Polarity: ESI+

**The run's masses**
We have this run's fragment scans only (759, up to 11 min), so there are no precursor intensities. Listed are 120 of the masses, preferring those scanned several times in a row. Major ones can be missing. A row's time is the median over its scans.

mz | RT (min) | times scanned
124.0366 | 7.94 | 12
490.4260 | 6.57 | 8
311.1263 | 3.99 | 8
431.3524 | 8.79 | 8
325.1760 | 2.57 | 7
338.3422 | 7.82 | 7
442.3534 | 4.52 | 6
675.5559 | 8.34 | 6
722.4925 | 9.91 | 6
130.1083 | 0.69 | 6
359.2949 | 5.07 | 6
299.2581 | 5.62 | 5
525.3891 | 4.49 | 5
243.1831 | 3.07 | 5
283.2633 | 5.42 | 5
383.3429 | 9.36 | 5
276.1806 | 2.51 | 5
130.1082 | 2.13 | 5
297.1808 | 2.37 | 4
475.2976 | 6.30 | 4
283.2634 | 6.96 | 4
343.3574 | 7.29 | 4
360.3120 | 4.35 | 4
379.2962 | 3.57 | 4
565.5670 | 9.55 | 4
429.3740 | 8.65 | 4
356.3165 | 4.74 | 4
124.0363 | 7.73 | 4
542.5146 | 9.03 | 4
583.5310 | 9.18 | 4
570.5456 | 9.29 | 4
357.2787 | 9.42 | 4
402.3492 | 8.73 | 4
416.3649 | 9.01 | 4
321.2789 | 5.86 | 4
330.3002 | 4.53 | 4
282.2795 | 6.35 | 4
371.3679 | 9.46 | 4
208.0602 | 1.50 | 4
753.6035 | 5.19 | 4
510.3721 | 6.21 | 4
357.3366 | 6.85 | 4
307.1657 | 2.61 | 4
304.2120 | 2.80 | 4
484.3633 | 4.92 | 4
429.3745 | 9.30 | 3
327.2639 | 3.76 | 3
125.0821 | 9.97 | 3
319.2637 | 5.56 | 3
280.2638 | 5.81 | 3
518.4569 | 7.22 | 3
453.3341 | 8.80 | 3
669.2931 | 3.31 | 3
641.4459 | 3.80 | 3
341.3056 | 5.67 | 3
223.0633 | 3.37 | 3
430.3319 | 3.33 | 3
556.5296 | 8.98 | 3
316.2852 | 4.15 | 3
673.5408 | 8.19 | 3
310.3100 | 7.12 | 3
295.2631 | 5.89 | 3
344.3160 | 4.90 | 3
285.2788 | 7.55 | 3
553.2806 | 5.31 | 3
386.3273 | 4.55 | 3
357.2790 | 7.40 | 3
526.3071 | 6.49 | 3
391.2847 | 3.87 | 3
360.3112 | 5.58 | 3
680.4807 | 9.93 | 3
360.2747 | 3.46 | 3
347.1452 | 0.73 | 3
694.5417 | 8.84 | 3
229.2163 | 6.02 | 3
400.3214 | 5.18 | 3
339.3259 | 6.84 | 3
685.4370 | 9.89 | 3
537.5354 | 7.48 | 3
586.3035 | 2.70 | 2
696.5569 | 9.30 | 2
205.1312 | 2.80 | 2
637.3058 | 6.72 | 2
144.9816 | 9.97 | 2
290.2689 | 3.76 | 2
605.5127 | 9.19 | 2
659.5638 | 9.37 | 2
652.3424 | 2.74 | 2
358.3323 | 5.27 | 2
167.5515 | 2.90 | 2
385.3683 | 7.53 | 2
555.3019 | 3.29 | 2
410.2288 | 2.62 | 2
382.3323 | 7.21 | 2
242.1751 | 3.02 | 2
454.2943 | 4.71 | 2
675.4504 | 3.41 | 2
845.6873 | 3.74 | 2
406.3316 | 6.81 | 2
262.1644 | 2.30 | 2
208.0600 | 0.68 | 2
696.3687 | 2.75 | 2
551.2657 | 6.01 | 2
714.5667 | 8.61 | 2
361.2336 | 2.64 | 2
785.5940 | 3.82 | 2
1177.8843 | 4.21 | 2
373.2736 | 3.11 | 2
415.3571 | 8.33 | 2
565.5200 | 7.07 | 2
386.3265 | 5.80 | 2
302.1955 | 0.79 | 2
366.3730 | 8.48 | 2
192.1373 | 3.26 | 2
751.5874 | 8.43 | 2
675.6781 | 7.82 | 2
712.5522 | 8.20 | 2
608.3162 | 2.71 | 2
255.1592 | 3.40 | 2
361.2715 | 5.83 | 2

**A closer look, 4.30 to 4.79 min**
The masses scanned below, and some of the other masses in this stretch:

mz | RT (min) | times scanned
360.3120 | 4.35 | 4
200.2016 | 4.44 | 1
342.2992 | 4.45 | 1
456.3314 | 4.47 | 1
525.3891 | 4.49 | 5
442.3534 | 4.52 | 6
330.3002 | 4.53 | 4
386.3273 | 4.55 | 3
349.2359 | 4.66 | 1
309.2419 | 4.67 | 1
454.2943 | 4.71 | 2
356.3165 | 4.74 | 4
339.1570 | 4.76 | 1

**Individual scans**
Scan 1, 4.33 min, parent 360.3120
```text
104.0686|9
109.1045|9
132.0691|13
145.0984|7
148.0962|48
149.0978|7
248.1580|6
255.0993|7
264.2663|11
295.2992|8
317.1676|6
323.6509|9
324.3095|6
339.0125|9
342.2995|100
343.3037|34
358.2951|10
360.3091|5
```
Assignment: Ion C20H42NO4+, likely [M+H]+ of C20H41NO4; structure open. Estimated probability 0.73.
Annotated peaks: 148.0962 C6H14NO3+; 342.2995 C20H40NO3+; 360.3091 C20H42NO4+ (precursor)

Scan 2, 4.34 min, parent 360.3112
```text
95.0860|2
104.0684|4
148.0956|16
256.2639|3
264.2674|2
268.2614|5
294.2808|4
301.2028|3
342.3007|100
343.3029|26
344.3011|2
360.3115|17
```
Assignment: Ion formula probably C20H42NO4+. A better scan would help confirm this. Estimated probability 0.73.
Annotated peaks: 148.0956 C6H14NO3+; 342.3007 C20H40NO3+; 360.3115 C20H42NO4+ (precursor)

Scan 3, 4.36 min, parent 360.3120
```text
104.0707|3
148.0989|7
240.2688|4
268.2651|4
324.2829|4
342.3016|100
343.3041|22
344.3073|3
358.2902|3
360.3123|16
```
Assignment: Ion formula probably C20H42NO4+. A better scan would help confirm this. Estimated probability 0.73.
Annotated peaks: 342.3016 C20H40NO3+; 360.3123 C20H42NO4+ (precursor)

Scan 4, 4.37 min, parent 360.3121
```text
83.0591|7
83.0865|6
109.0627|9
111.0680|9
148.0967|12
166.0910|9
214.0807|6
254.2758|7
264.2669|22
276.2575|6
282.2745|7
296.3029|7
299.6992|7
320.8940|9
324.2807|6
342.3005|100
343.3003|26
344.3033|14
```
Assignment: Ion C20H42NO4+, likely [M+H]+ of C20H41NO4; structure open. Estimated probability 0.75.
Annotated peaks: 148.0967 C6H14NO3+; 264.2669 C18H34N+; 342.3005 C20H40NO3+

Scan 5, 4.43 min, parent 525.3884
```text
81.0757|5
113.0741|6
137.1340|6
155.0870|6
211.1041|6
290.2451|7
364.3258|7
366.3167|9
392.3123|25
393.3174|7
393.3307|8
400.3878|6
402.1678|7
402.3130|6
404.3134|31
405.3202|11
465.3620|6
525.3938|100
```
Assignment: No formula scored well. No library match.

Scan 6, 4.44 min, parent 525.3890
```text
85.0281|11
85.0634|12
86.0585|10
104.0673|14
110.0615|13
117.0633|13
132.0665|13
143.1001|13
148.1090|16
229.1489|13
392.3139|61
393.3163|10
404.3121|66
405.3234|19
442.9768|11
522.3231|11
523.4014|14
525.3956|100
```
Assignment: Fragments with one fitting formula: 85.0281 C4H5O2+. No formula scored well. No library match.

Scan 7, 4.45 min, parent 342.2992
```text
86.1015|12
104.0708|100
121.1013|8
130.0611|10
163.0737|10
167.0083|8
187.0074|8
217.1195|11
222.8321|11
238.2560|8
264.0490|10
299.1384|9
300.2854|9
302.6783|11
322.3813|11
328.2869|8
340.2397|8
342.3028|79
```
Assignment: Fragments with one fitting formula: 121.1013 C9H13+, 104.0708 C4H10NO2+. No formula scored well. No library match.

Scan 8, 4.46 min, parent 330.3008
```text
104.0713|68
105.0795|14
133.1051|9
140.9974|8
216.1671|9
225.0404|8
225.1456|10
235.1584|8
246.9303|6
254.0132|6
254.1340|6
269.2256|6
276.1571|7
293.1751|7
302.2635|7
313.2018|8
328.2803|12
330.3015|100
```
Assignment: Ion formula probably C19H40NO3+.

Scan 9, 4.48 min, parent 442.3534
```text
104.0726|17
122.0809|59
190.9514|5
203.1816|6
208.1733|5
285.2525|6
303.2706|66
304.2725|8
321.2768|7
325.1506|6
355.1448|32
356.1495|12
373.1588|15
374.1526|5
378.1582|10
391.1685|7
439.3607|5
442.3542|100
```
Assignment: Ion formula probably C25H48NO5+. A better scan would help confirm this.

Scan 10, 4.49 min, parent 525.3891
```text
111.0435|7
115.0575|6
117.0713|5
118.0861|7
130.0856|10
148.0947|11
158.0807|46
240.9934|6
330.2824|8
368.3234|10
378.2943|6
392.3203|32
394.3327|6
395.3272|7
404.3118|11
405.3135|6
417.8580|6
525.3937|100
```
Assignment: Fragments with one fitting formula: 118.0861 C5H12NO2+. No formula scored well. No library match.

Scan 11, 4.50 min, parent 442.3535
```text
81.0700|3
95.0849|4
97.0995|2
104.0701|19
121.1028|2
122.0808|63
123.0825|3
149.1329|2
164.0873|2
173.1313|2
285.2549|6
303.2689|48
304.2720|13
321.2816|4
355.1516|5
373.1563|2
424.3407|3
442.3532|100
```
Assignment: Ion formula probably C25H48NO5+. A better scan would help confirm this. Estimated probability 0.74.
Annotated peaks: 81.0700 C6H9+; 95.0849 C7H11+; 104.0701 C4H10NO2+; 122.0808 C4H12NO3+; 424.3407 C25H46NO4+; 442.3532 C25H48NO5+ (precursor)

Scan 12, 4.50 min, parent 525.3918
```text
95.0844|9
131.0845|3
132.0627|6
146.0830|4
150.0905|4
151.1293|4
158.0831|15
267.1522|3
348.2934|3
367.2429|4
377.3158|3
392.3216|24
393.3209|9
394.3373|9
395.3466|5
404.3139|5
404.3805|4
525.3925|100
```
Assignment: Fragments with one fitting formula: 131.0845 C10H11+. No formula scored well. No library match.

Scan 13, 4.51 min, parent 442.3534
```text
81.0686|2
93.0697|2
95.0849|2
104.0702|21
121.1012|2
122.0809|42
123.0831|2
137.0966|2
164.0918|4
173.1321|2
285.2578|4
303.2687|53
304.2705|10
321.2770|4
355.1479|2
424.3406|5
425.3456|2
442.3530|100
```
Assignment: Ion formula probably C25H48NO5+. A better scan would help confirm this. Estimated probability 0.74.
Annotated peaks: 93.0697 C7H9+; 104.0702 C4H10NO2+; 122.0809 C4H12NO3+; 137.0966 C9H13O+; 164.0918 C6H14NO4+; 173.1321 C13H17+; 321.2770 C21H37O2+; 424.3406 C25H46NO4+; 442.3530 C25H48NO5+ (precursor)

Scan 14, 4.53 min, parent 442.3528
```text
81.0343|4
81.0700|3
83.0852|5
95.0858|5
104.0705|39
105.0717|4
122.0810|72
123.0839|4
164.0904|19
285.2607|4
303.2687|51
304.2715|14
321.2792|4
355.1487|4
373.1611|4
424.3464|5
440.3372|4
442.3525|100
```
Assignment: Ion formula probably C25H48NO5+. A better scan would help confirm this. Estimated probability 0.74.
Annotated peaks: 81.0343 C5H5O+; 83.0852 C6H11+; 95.0858 C7H11+; 104.0705 C4H10NO2+; 122.0810 C4H12NO3+; 321.2792 C21H37O2+; 442.3525 C25H48NO5+ (precursor)

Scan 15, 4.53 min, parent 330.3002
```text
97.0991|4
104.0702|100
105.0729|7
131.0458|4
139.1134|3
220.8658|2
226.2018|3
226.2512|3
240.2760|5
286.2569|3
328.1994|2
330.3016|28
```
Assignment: Ion formula probably C19H40NO3+. A better scan would help confirm this. Estimated probability 0.73.
Annotated peaks: 104.0702 C4H10NO2+; 330.3016 C19H40NO3+ (precursor)

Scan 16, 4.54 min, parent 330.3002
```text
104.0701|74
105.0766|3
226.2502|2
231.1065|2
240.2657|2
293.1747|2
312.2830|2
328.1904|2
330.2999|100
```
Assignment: Ion formula probably C19H40NO3+. A better scan would help confirm this. Estimated probability 0.73.
Annotated peaks: 104.0701 C4H10NO2+; 330.2999 C19H40NO3+ (precursor)

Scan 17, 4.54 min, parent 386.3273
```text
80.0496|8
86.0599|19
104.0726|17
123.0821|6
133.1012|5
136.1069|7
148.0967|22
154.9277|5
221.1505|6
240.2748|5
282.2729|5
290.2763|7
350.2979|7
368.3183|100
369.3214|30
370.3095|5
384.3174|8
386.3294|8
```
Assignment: Ion formula probably C22H44NO4+.

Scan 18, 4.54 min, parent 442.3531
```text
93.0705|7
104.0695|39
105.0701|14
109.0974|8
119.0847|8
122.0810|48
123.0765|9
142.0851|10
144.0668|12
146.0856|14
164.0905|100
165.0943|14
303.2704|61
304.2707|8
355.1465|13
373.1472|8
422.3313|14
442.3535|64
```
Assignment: Ion formula probably C25H48NO5+.

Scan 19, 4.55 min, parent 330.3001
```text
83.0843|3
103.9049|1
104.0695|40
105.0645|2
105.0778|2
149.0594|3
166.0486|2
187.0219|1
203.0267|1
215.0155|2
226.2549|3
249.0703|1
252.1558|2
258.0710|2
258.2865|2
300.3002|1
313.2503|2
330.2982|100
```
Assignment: Ion formula probably C19H40NO3+. Estimated probability 0.74.
Annotated peaks: 104.0695 C4H10NO2+; 330.2982 C19H40NO3+ (precursor)

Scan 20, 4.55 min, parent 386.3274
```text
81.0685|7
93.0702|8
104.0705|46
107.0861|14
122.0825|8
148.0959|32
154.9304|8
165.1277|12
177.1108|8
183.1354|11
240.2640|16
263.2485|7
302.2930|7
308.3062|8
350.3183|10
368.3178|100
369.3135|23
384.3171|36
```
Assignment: Ion formula probably C22H44NO4+.

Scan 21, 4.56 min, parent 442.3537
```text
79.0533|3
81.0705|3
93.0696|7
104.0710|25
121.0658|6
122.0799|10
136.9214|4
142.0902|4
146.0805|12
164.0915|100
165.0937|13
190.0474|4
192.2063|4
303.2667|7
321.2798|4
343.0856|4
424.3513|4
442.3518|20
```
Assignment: Ion formula probably C25H48NO5+. Estimated probability 0.75.
Annotated peaks: 93.0696 C7H9+; 104.0710 C4H10NO2+; 146.0805 C6H12NO3+; 164.0915 C6H14NO4+; 321.2798 C21H37O2+; 442.3518 C25H48NO5+ (precursor)

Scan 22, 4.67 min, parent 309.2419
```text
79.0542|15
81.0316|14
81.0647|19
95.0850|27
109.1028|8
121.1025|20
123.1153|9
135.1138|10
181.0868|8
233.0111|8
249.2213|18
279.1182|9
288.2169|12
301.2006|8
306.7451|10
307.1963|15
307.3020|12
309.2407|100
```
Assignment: Ion formula probably C19H33O3+.

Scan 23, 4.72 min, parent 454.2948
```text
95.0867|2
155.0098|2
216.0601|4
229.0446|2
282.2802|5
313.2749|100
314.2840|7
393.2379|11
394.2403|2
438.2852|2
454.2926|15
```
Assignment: Level 3: LPE 16:0 | C21H44NO7P | [M+H]+.
Annotated peaks: 282.2802 C18H36NO+; 313.2749 C19H37O3+; 393.2379 C19H38O6P+; 454.2926 C21H45NO7P+ (precursor)

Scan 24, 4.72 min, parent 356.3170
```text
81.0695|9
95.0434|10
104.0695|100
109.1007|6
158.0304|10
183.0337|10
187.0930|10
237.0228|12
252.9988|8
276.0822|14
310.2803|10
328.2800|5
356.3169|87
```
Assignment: Ion formula probably C21H42NO3+. Estimated probability 0.87.
Annotated peaks: 81.0695 C6H9+; 104.0695 C4H10NO2+; 109.1007 C8H13+; 356.3169 C21H42NO3+ (precursor)

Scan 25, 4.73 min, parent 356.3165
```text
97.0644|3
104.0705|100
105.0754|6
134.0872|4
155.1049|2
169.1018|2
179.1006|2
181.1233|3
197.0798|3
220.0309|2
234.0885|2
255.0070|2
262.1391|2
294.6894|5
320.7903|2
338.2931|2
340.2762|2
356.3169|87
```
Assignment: [M+H]+ of C21H41NO3; a weak lead is N-Palmitoyl valine, CCCCCCCCCCCCCCCC(=O)NC(C(=O)O)C(C)C or something close to it. Estimated probability 0.58.
Annotated peaks: 104.0705 C4H10NO2+; 356.3169 C21H42NO3+ (precursor)

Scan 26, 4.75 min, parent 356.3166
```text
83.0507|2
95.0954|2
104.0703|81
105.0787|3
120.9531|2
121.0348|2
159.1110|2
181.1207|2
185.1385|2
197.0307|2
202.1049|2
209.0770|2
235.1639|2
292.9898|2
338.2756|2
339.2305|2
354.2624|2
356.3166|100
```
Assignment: [M+H]+ of C21H41NO3; a weak lead is N-Stearoyl alanine, CCCCCCCCCCCCCCCCCC(=O)NC(C)C(=O)O or something close to it. Estimated probability 0.58.
Annotated peaks: 104.0703 C4H10NO2+; 356.3166 C21H42NO3+ (precursor)

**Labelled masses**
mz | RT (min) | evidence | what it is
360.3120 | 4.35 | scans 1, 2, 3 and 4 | probably C20H41NO4 [M+H]+
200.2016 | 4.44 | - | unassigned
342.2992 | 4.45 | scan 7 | unassigned
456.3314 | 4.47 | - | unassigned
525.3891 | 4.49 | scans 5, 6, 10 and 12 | unassigned
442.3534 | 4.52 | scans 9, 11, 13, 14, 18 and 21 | tentatively C25H48NO5+
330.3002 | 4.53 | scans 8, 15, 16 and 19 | tentatively C19H40NO3+
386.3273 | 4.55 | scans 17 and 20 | tentatively C22H44NO4+
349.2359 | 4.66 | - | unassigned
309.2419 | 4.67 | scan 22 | tentatively C19H33O3+
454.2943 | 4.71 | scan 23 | LPE 16:0, C21H44NO7P [M+H]+
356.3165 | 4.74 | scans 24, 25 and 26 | tentatively N-Palmitoyl valine or an isomer, C21H41NO3 [M+H]+
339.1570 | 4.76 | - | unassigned